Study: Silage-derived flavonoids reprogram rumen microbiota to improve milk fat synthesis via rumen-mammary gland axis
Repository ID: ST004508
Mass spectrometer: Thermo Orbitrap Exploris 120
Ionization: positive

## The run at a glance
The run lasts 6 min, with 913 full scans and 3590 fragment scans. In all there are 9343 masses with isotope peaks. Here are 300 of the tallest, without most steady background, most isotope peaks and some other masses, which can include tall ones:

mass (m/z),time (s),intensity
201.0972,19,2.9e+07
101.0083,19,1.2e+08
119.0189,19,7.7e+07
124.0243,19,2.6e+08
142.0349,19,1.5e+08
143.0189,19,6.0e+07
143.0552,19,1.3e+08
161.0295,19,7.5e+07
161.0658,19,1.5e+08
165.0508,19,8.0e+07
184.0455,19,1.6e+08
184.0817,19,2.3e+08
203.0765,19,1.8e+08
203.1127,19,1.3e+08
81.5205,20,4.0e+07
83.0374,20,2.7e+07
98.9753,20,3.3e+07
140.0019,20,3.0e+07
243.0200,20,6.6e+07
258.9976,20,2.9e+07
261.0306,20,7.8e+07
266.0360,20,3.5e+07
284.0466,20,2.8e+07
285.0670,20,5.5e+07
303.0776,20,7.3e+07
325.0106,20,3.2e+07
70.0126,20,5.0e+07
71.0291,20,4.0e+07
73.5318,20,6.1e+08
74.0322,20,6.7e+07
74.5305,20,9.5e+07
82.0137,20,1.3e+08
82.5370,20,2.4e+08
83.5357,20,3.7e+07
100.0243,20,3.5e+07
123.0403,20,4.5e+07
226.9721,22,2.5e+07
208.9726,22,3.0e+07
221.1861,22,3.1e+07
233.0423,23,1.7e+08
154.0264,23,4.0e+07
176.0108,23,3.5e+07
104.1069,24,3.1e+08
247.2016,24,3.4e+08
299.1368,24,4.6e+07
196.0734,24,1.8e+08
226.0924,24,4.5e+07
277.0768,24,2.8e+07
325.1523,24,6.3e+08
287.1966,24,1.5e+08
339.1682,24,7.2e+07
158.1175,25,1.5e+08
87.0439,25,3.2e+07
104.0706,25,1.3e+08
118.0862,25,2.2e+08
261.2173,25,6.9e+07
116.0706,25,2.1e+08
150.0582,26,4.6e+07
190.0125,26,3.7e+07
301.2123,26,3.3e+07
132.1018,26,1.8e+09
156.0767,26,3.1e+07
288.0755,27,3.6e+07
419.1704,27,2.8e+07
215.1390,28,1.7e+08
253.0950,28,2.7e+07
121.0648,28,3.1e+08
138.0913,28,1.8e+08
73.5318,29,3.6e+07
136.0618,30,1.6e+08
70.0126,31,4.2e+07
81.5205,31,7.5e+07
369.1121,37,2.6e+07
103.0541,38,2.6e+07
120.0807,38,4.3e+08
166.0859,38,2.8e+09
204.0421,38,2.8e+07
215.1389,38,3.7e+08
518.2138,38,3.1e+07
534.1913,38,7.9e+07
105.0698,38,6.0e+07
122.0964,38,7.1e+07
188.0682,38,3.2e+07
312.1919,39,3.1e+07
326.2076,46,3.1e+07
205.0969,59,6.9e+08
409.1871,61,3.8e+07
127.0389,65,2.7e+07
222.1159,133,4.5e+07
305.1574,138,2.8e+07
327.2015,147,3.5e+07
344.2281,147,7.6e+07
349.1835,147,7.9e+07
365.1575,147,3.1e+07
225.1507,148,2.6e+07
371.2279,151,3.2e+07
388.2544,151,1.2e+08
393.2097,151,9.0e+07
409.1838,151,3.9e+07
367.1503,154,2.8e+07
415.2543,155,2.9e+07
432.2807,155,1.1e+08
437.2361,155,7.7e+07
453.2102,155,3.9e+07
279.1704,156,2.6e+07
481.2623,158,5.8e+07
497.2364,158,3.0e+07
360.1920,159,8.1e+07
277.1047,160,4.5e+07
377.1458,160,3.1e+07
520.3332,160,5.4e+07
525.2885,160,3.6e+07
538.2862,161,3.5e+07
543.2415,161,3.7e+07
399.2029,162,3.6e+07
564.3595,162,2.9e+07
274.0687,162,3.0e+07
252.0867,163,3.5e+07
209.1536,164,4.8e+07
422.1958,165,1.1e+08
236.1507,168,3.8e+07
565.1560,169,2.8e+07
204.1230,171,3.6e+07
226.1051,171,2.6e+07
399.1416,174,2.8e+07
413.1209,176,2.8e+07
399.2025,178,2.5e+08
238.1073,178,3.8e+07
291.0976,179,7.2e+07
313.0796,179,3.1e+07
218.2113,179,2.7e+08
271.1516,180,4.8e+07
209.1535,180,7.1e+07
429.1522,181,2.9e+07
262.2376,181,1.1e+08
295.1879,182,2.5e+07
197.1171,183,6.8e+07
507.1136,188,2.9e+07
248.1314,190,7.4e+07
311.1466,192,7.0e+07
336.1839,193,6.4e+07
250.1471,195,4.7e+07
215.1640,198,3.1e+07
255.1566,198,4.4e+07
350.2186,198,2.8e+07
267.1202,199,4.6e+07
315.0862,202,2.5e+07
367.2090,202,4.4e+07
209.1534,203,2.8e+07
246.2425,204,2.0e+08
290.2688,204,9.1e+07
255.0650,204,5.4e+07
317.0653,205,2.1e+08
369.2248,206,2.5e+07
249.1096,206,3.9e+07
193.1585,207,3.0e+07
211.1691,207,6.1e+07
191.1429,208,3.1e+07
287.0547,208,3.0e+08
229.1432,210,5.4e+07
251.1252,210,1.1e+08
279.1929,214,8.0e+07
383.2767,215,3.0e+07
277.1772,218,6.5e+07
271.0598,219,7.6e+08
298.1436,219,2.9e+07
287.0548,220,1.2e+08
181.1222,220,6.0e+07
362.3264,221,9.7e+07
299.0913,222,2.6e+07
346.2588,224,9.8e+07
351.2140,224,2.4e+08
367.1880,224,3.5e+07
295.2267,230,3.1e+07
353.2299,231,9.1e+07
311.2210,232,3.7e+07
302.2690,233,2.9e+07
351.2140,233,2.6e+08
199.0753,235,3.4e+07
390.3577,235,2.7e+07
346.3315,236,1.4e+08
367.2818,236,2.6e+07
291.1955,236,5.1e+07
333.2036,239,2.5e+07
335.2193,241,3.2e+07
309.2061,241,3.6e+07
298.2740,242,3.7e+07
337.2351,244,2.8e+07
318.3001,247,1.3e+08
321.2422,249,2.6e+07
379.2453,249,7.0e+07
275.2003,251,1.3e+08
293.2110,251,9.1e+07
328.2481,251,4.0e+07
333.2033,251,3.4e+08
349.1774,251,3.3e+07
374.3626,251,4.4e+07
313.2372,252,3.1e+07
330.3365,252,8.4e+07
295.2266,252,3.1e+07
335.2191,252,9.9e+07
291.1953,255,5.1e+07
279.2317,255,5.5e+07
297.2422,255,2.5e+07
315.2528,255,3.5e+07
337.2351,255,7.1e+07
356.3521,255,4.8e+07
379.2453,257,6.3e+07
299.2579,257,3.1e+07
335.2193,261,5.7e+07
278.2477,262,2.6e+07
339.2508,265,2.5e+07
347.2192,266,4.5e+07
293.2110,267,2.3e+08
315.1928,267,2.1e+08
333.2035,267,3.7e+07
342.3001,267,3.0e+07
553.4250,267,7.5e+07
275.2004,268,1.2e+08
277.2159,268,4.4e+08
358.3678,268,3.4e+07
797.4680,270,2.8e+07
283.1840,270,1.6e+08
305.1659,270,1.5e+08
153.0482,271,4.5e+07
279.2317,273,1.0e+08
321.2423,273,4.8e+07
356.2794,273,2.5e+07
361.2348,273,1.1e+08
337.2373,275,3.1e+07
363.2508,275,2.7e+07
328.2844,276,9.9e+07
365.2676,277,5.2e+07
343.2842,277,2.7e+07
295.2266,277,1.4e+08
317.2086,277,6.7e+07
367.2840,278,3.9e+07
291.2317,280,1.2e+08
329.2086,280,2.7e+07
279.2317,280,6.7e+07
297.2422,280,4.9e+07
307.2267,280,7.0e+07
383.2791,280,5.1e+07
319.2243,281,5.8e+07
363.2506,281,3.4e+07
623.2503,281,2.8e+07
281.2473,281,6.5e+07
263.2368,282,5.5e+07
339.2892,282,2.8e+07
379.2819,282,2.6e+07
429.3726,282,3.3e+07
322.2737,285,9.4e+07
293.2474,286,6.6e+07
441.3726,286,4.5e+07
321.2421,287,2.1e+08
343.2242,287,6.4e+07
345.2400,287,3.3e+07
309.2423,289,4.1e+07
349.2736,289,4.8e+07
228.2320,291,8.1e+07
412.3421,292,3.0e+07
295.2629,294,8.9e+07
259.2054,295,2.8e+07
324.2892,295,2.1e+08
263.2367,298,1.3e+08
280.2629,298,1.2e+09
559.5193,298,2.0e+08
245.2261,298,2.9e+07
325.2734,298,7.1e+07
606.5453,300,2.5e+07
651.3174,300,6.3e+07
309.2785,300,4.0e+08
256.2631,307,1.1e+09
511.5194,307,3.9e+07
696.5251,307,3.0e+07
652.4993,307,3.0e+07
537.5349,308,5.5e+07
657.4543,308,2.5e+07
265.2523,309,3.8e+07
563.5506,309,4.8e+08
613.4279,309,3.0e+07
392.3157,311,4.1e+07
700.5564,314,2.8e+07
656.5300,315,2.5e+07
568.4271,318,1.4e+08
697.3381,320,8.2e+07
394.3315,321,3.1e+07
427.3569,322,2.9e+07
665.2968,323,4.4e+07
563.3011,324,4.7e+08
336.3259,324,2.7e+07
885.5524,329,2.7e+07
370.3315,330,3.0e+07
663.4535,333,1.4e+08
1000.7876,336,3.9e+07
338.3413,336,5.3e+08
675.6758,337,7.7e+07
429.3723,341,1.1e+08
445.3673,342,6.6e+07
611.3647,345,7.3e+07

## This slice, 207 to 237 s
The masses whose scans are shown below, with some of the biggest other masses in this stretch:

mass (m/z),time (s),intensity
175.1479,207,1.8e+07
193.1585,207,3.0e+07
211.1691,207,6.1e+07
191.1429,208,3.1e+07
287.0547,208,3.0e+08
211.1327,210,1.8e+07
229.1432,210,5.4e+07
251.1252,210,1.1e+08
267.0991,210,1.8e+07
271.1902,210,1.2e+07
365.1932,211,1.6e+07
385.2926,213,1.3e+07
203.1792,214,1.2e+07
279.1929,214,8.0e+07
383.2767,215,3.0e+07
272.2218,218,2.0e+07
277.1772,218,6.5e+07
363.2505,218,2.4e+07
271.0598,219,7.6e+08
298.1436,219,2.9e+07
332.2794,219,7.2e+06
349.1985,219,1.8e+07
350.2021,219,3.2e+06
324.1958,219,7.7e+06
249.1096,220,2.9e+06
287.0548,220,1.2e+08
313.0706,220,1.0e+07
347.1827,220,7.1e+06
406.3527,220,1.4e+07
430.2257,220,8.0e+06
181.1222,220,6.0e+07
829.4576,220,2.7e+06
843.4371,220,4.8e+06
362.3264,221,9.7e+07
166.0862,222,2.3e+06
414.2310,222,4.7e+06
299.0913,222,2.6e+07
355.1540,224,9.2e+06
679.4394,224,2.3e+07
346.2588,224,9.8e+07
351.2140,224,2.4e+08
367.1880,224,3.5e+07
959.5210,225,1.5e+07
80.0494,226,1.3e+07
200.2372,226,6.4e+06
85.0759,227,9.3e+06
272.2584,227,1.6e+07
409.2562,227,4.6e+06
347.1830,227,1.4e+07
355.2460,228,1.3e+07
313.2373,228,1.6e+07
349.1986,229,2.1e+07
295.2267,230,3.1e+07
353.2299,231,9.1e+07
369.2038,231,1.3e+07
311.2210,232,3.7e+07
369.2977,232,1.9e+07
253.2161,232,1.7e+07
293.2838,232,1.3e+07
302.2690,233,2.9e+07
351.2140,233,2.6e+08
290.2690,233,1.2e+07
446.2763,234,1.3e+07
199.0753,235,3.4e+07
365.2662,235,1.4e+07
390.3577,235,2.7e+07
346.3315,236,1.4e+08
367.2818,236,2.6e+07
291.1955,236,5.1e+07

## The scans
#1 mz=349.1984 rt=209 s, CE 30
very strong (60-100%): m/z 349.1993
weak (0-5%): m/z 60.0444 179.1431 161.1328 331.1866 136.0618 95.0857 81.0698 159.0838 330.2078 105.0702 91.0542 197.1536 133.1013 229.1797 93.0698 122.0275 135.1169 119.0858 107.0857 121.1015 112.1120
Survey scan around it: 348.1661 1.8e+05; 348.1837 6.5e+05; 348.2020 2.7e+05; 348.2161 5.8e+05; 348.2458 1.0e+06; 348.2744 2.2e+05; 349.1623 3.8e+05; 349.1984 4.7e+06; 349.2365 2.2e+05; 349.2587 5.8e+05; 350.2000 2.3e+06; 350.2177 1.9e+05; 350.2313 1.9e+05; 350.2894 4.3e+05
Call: Low-mass fragments fit 161.1328 C12H17+, 136.0618 C5H6N5+, 95.0857 C7H11+, 81.0698 C6H9+, 60.0444 C2H6NO+. Often a marker: 136.0618 (protonated adenine); isomers are possible.

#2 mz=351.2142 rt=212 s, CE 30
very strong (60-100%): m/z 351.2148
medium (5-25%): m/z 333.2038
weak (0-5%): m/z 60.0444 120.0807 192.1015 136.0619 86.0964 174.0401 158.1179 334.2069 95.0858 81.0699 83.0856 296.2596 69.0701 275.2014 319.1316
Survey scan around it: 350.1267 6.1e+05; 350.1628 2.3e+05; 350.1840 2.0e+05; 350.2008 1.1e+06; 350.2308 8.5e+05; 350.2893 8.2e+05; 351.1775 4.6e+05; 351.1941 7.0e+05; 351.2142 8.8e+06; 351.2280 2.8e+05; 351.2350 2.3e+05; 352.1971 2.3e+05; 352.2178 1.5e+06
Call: Formula candidates: C16H27N6O3+ 0.73. Top candidate: [M+H]+ of C16H26N6O3. Under C16H27N6O3+: fragments: 333.2038 C16H25N6O2+, 192.1015 C11H14NO2+, 136.0619 C5H6N5+, 120.0807 C8H10N+, 86.0964 C5H12N+, 60.0444 C2H6NO+. Losses from the precursor: H2O to 333.2038.

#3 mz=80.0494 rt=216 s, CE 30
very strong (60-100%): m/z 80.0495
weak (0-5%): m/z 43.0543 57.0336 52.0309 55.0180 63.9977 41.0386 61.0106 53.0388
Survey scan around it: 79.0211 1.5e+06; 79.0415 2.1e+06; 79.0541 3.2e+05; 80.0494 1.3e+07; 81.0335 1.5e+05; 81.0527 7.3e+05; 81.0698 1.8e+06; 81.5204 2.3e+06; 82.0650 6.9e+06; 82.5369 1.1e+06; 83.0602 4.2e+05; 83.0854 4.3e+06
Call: Assigned product ions: 53.0388 C4H5+, 41.0386 C3H5+. Tentative composition C5H6N+.

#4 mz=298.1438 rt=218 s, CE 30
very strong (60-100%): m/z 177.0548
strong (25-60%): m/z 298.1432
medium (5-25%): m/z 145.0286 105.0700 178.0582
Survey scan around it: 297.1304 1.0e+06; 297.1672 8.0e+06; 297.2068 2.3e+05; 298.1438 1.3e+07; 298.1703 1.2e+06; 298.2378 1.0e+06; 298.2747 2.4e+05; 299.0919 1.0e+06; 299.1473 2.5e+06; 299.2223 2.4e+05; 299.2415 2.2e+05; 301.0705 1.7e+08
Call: Fragment formulas: 177.0548 C10H9O3+, 145.0286 C9H5O2+, 105.0700 C8H9+. The ion is C18H20NO3+. Class: Cinnamic acids and derivatives.

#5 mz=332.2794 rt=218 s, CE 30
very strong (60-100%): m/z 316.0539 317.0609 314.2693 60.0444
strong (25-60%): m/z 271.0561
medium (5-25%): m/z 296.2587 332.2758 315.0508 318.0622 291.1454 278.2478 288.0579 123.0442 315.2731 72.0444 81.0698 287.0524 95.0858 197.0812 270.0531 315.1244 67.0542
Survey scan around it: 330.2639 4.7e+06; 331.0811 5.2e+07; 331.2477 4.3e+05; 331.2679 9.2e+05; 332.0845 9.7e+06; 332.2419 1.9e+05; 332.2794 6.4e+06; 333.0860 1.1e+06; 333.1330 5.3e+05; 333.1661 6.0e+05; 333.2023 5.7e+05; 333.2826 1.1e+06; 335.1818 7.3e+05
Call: Fragments: 314.2693 C18H36NO3+, 60.0444 C2H6NO+. Likely formula C18H37NO4 ([M+H]+, ion C18H38NO4+). The spectrum may be mixed.

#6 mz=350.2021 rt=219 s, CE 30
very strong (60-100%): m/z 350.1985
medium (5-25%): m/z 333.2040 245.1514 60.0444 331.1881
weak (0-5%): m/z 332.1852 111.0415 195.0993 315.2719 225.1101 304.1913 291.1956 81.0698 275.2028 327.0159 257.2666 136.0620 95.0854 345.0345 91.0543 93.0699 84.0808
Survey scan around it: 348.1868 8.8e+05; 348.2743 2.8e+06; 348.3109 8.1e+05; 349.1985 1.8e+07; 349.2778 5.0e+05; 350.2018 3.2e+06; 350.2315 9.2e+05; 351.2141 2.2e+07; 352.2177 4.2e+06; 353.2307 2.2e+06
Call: Low-mass fragments fit 136.0620 C5H6N5+, 95.0854 C7H11+, 91.0543 C7H7+, 81.0698 C6H9+, 60.0444 C2H6NO+.

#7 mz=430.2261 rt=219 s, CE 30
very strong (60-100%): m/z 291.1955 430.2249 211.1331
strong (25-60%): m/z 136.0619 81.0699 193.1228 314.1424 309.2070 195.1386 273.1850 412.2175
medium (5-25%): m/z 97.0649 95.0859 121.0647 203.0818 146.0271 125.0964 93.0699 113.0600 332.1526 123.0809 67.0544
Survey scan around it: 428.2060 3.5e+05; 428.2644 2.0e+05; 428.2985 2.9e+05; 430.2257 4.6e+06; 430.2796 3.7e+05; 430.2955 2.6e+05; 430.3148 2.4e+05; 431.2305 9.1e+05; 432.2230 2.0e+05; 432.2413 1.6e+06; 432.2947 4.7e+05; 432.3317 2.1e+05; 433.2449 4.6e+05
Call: Low-mass fragments fit 136.0619 C5H6N5+, 121.0647 C8H9O+, 97.0649 C6H9O+, 95.0859 C7H11+, 81.0699 C6H9+. Often a marker: 136.0619 (protonated adenine); isomers are possible.

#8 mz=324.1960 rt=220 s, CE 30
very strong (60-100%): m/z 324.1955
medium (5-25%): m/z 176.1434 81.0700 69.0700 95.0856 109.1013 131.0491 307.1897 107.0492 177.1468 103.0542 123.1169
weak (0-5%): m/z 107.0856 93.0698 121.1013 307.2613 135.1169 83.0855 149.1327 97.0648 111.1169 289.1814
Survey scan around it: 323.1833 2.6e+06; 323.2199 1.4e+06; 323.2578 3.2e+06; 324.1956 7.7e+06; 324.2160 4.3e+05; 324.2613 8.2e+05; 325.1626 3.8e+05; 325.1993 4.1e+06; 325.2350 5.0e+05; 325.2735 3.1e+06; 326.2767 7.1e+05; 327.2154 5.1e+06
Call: Low-mass fragments fit 109.1013 C8H13+, 107.0492 C7H7O+, 95.0856 C7H11+, 81.0700 C6H9+, 69.0700 C5H9+.

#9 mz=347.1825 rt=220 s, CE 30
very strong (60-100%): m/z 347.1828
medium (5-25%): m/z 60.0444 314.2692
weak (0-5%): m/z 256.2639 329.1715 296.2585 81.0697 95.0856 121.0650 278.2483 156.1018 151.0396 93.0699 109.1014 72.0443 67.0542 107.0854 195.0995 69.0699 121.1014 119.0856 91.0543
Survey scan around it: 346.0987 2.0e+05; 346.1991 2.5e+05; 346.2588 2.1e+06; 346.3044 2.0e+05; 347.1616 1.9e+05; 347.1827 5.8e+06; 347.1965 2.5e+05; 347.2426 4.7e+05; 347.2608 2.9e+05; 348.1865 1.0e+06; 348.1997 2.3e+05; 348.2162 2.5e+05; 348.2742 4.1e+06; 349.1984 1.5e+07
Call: Tentative composition C18H28NaO5+. Another ion of the same compound would help confirm this.

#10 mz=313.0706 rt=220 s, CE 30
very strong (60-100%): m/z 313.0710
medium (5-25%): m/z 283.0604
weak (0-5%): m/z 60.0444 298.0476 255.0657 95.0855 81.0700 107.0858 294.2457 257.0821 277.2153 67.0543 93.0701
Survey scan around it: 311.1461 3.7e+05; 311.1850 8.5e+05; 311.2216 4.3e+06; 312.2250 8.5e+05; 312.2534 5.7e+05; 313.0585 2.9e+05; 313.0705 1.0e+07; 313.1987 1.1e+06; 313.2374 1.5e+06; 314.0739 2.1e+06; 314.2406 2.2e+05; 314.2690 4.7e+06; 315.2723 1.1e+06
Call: Likely formula C17H12O6 ([M+H]+, ion C17H13O6+).

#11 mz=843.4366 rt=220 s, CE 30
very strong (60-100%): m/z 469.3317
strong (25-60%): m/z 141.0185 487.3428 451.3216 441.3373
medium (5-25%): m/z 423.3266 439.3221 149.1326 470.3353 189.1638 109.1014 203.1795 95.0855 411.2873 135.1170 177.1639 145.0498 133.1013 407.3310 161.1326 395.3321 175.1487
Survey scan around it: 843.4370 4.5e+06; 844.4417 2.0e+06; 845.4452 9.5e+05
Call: Peaks explained: 469.3317 C30H45O4+, 141.0185 C6H5O4+. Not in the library, but it fragments like Hexopyranose, 1-O-[(3beta,5xi,9xi)-3-(hexopyranuronosyloxy)-23,24-dihydroxy-28-oxoolean-12-en-28-yl]- (CC1(C)CCC2(C(=O)OC3OC(CO)C(O)C(O)C3O)CCC3(C)C(=CCC4C5(C)CCC(OC6OC(C(=O)O)C(O)C(O)C6O)C(CO)(CO)C5CCC43C)C2C1) offset by +15.9949 = +O. (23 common, 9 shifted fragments) Ion C42H67O17+, neutral C42H66O17. The link is tentative.

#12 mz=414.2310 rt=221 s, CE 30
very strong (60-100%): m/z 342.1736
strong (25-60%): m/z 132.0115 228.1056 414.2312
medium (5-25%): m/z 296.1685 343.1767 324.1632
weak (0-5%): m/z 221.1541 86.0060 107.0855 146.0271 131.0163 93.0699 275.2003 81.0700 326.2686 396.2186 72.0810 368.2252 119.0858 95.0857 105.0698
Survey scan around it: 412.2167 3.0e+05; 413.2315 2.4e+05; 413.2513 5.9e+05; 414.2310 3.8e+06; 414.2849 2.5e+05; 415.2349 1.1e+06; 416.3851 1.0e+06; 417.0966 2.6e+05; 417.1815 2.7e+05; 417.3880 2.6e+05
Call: Assigned ions: 342.1736 C17H28NO4S+, 228.1056 C11H18NO2S+, 132.0115 C4H6NO2S+. Likely formula C21H35NO5S ([M+H]+, ion C21H36NO5S+).

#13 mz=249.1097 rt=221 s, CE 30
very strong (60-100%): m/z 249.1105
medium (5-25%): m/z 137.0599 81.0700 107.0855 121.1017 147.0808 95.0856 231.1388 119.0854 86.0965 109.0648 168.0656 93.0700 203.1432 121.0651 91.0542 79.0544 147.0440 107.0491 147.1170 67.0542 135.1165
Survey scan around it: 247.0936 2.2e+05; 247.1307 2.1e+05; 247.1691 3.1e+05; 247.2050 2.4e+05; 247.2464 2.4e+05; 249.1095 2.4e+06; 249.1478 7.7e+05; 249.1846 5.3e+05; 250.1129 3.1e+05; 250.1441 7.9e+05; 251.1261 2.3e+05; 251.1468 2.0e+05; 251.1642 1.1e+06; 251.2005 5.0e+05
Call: Low-mass fragments fit 137.0599 C8H9O2+, 121.1017 C9H13+, 107.0855 C8H11+, 95.0856 C7H11+, 81.0700 C6H9+.

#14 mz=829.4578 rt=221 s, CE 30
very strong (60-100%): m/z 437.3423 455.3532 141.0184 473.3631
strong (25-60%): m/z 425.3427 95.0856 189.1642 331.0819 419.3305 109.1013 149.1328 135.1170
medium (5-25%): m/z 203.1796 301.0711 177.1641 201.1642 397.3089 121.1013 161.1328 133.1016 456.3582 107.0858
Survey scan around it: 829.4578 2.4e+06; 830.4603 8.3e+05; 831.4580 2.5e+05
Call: Tentatively CC1(CO)CC2C3=CCC4C5(C)CCC(OC6OC(C(=O)O)C(O)C(O)C6OC6OC(CO)C(O)C(O)C6O)C(C)(CO)C5CCC4(C)C3(C)CCC2(C)C(O)C1O or a related isomer (C42H68O16, [M+H]+).

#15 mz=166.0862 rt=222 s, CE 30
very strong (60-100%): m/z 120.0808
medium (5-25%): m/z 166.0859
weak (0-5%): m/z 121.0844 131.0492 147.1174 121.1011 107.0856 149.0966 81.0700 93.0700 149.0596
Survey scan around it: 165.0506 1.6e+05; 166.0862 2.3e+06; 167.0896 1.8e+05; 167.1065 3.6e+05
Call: The ion is C9H12NO2+. Class: Carboxylic acids and derivatives.

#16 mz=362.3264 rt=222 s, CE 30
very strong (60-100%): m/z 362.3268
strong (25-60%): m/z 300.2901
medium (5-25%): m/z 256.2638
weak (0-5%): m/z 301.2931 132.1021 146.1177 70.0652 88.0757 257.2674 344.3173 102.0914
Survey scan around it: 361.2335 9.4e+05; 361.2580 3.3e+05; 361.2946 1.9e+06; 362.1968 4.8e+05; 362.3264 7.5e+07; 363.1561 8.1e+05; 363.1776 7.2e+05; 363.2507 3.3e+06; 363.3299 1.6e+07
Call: Fragment formulas: 300.2901 C18H38NO2+, 256.2638 C16H34NO+, 146.1177 C7H16NO2+, 132.1021 C6H14NO2+, 70.0652 C4H8N+. Likely formula C20H43NO4 ([M+H]+, ion C20H44NO4+). Class: Organonitrogen compounds.
Ranked candidates for C20H43NO4 [M+H]+:
  CCCCCCCCCCCCN(CCOCCO)CCOCCO 0.36
  none of these 0.64

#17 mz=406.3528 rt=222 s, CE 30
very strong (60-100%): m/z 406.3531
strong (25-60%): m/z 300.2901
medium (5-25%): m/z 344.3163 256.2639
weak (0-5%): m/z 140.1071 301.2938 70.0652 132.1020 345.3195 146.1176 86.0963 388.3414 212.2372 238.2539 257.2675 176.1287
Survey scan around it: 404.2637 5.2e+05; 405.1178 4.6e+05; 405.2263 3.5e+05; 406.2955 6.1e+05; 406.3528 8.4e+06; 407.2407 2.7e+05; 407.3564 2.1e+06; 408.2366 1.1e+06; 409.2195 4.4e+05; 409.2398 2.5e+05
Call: The ion is C22H48NO5+. Class: Organonitrogen compounds.

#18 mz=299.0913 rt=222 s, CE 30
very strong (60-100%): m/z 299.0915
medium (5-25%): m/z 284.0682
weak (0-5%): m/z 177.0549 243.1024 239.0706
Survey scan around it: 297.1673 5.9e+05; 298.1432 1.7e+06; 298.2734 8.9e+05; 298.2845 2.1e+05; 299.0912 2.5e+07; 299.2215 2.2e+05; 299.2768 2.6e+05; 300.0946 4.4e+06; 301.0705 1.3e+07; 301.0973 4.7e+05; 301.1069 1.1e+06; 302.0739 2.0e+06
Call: Likely formula C17H14O5 ([M+H]+, ion C17H15O5+).

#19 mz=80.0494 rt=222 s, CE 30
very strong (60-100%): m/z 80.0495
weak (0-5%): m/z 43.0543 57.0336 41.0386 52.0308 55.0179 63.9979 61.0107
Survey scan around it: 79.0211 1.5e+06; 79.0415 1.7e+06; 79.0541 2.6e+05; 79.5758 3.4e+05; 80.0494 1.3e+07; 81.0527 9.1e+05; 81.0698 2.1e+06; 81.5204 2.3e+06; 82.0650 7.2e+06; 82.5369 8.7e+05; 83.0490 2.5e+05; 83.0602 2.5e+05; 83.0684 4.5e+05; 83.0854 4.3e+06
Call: Tentative composition C5H6N+.

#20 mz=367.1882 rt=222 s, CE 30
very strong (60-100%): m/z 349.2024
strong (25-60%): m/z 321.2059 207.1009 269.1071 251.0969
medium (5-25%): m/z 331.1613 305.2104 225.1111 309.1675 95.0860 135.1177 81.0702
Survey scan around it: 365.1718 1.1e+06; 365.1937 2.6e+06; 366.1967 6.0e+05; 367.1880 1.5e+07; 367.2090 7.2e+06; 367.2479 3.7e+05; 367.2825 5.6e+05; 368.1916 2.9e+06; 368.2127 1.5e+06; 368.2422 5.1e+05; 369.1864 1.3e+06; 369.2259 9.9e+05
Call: The ion is C18H32KO5+. Another ion of the same compound would help confirm this.

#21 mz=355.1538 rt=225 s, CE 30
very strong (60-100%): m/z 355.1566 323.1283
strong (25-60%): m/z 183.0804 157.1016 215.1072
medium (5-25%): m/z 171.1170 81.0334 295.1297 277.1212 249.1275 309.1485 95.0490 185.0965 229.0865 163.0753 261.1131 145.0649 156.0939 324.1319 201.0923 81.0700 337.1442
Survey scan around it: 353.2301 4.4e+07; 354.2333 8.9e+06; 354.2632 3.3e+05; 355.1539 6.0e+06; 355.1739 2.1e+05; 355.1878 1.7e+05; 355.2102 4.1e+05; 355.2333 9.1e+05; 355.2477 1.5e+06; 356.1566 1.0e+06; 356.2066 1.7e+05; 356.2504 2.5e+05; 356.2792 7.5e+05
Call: The ion is C21H23O5+.

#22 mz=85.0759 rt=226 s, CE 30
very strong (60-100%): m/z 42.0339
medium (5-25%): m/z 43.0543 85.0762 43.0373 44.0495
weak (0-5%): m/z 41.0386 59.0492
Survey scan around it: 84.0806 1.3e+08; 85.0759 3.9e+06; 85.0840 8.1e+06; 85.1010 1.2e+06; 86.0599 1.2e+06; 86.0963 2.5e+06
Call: Likely formula C4H8N2 ([M+H]+, ion C4H9N2+).

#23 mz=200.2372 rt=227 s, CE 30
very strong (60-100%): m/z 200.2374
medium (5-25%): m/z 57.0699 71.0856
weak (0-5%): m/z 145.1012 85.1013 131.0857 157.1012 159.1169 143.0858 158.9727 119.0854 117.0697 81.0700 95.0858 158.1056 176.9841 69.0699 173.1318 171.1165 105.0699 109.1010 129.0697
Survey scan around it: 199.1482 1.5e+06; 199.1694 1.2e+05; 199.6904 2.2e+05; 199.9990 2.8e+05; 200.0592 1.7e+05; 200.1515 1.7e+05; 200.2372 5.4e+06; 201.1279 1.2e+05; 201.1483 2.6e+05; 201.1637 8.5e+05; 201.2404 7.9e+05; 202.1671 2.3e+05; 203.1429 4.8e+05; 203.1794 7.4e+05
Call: The ion is C13H30N+.

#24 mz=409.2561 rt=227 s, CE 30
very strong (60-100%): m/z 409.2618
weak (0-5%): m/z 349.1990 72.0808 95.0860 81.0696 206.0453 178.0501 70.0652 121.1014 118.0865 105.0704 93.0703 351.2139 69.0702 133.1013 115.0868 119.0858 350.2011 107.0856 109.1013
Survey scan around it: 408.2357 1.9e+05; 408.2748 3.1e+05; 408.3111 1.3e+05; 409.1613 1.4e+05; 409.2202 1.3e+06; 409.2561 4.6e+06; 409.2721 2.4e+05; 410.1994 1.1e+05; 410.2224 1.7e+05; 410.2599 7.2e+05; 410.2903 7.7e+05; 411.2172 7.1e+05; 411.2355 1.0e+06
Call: Formula candidates: C19H33N6O4+ 0.26. Low-mass fragments fit 121.1014 C9H13+, 95.0860 C7H11+, 81.0696 C6H9+, 72.0808 C4H10N+, 70.0652 C4H8N+. Often a marker: 70.0652 (proline immonium); isomers are possible.

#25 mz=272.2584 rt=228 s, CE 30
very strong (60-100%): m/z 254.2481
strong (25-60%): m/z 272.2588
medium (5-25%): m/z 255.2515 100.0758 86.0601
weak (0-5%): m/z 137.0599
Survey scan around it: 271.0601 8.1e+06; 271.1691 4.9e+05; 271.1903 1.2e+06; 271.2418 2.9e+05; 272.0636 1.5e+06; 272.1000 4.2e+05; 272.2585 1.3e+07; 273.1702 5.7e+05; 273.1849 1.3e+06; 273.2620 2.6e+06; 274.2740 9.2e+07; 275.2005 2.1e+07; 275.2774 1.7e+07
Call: Likely formula C16H33NO2 ([M+H]+, ion C16H34NO2+).
Ranked candidates for C16H33NO2 [M+H]+:
  CCCCCCCCCCCCN1CCOC(O)C1 (in silico) 0.11
  none of these 0.89

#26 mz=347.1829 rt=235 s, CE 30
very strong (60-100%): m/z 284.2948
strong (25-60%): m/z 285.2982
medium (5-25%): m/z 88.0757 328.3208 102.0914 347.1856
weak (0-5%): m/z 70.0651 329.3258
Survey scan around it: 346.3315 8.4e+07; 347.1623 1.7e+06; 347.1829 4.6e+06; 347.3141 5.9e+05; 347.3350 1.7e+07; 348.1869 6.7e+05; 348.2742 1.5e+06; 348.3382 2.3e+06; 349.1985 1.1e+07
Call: The ion is C18H28NaO5+. This scan alone may not settle the call. The spectrum may be mixed.

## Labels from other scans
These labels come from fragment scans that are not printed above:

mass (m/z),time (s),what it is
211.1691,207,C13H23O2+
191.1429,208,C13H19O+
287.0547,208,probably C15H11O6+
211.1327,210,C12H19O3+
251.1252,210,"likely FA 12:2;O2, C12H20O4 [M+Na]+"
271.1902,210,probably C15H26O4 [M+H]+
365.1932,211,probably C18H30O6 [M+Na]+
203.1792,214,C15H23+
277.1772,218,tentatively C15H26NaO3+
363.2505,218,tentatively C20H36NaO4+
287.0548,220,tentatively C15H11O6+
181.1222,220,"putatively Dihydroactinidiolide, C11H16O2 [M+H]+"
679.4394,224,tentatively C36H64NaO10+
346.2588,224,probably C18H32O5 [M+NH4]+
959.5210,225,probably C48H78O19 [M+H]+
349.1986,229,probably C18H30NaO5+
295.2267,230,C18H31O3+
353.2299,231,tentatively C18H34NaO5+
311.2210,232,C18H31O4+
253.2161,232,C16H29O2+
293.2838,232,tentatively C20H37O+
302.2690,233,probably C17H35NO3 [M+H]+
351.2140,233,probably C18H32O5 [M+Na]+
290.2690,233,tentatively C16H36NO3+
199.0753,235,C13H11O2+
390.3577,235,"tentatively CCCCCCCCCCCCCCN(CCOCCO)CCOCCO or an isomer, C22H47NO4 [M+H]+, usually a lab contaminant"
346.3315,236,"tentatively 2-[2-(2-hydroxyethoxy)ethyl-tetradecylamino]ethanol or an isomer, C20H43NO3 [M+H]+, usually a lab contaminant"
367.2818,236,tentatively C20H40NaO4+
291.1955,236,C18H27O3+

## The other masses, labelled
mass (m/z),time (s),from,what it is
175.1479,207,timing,probably [M+H-2H2O]+ of the molecule that gives 211.1691 (C13H22O2)
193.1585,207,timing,probably [M+H-H2O]+ of the molecule that gives 211.1691 (C13H22O2)
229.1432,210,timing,probably [M+H]+ of the molecule that gives 251.1252 (likely FA 12:2;O2)
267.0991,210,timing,probably [M+K]+ of the molecule that gives 251.1252 (likely FA 12:2;O2)
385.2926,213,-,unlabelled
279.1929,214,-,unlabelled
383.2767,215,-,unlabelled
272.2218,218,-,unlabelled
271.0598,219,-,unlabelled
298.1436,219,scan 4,C18H20NO3+
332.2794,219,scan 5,probably C18H37NO4 [M+H]+ (the spectrum may be mixed)
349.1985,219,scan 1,unlabelled
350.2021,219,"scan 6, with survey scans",probably an isotope peak of 349.1985
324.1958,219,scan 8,unlabelled
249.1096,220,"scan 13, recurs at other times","unlabelled (perhaps background, or a peak's tail)"
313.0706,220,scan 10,probably C17H12O6 [M+H]+
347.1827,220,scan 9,tentatively C18H28NaO5+
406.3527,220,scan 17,C22H48NO5+
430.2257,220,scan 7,unlabelled
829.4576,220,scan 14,"tentatively CC1(CO)CC2C3=CCC4C5(C)CCC(OC6OC(C(=O)O)C(O)C(O)C6OC6OC(CO)C(O)C(O)C6O)C(C)(CO)C5CCC4(C)C3(C)CCC2(C)C(O)C1O or an isomer, C42H68O16 [M+H]+"
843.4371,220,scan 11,C42H67O17+
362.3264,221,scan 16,probably C20H43NO4 [M+H]+
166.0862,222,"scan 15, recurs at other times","C9H12NO2+ (perhaps background, or a peak's tail)"
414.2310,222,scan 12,probably C21H35NO5S [M+H]+
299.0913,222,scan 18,probably C17H14O5 [M+H]+
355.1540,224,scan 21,C21H23O5+
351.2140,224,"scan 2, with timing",probably [M+Na]+ of the molecule that gives 346.2588 (C18H32O5)
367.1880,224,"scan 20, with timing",probably [M+K]+ of the molecule that gives 346.2588 (C18H32O5)
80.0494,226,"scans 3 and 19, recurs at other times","tentatively C5H6N+ (perhaps background, or a peak's tail)"
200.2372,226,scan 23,C13H30N+
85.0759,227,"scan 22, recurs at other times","probably C4H8N2 [M+H]+ (perhaps background, or a peak's tail)"
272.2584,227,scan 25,probably C16H33NO2 [M+H]+
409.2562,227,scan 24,unlabelled
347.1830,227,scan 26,probably C18H28NaO5+ (the spectrum may be mixed)
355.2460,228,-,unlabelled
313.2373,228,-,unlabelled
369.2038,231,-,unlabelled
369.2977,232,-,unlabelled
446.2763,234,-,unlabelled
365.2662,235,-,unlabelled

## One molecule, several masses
- At 207 s, 3 masses probably come from one molecule, C13H22O2: 211.1691 [M+H]+, 193.1585 [M+H-H2O]+ and 175.1479 [M+H-2H2O]+.
- At 210 s, 3 masses probably come from one molecule, likely FA 12:2;O2 (C12H20O4): 251.1252 [M+Na]+, 229.1432 [M+H]+ and 267.0991 [M+K]+.
- At 224 s, 3 masses probably come from one molecule, C18H32O5: 346.2588 [M+NH4]+, 351.2140 [M+Na]+ and 367.1880 [M+K]+.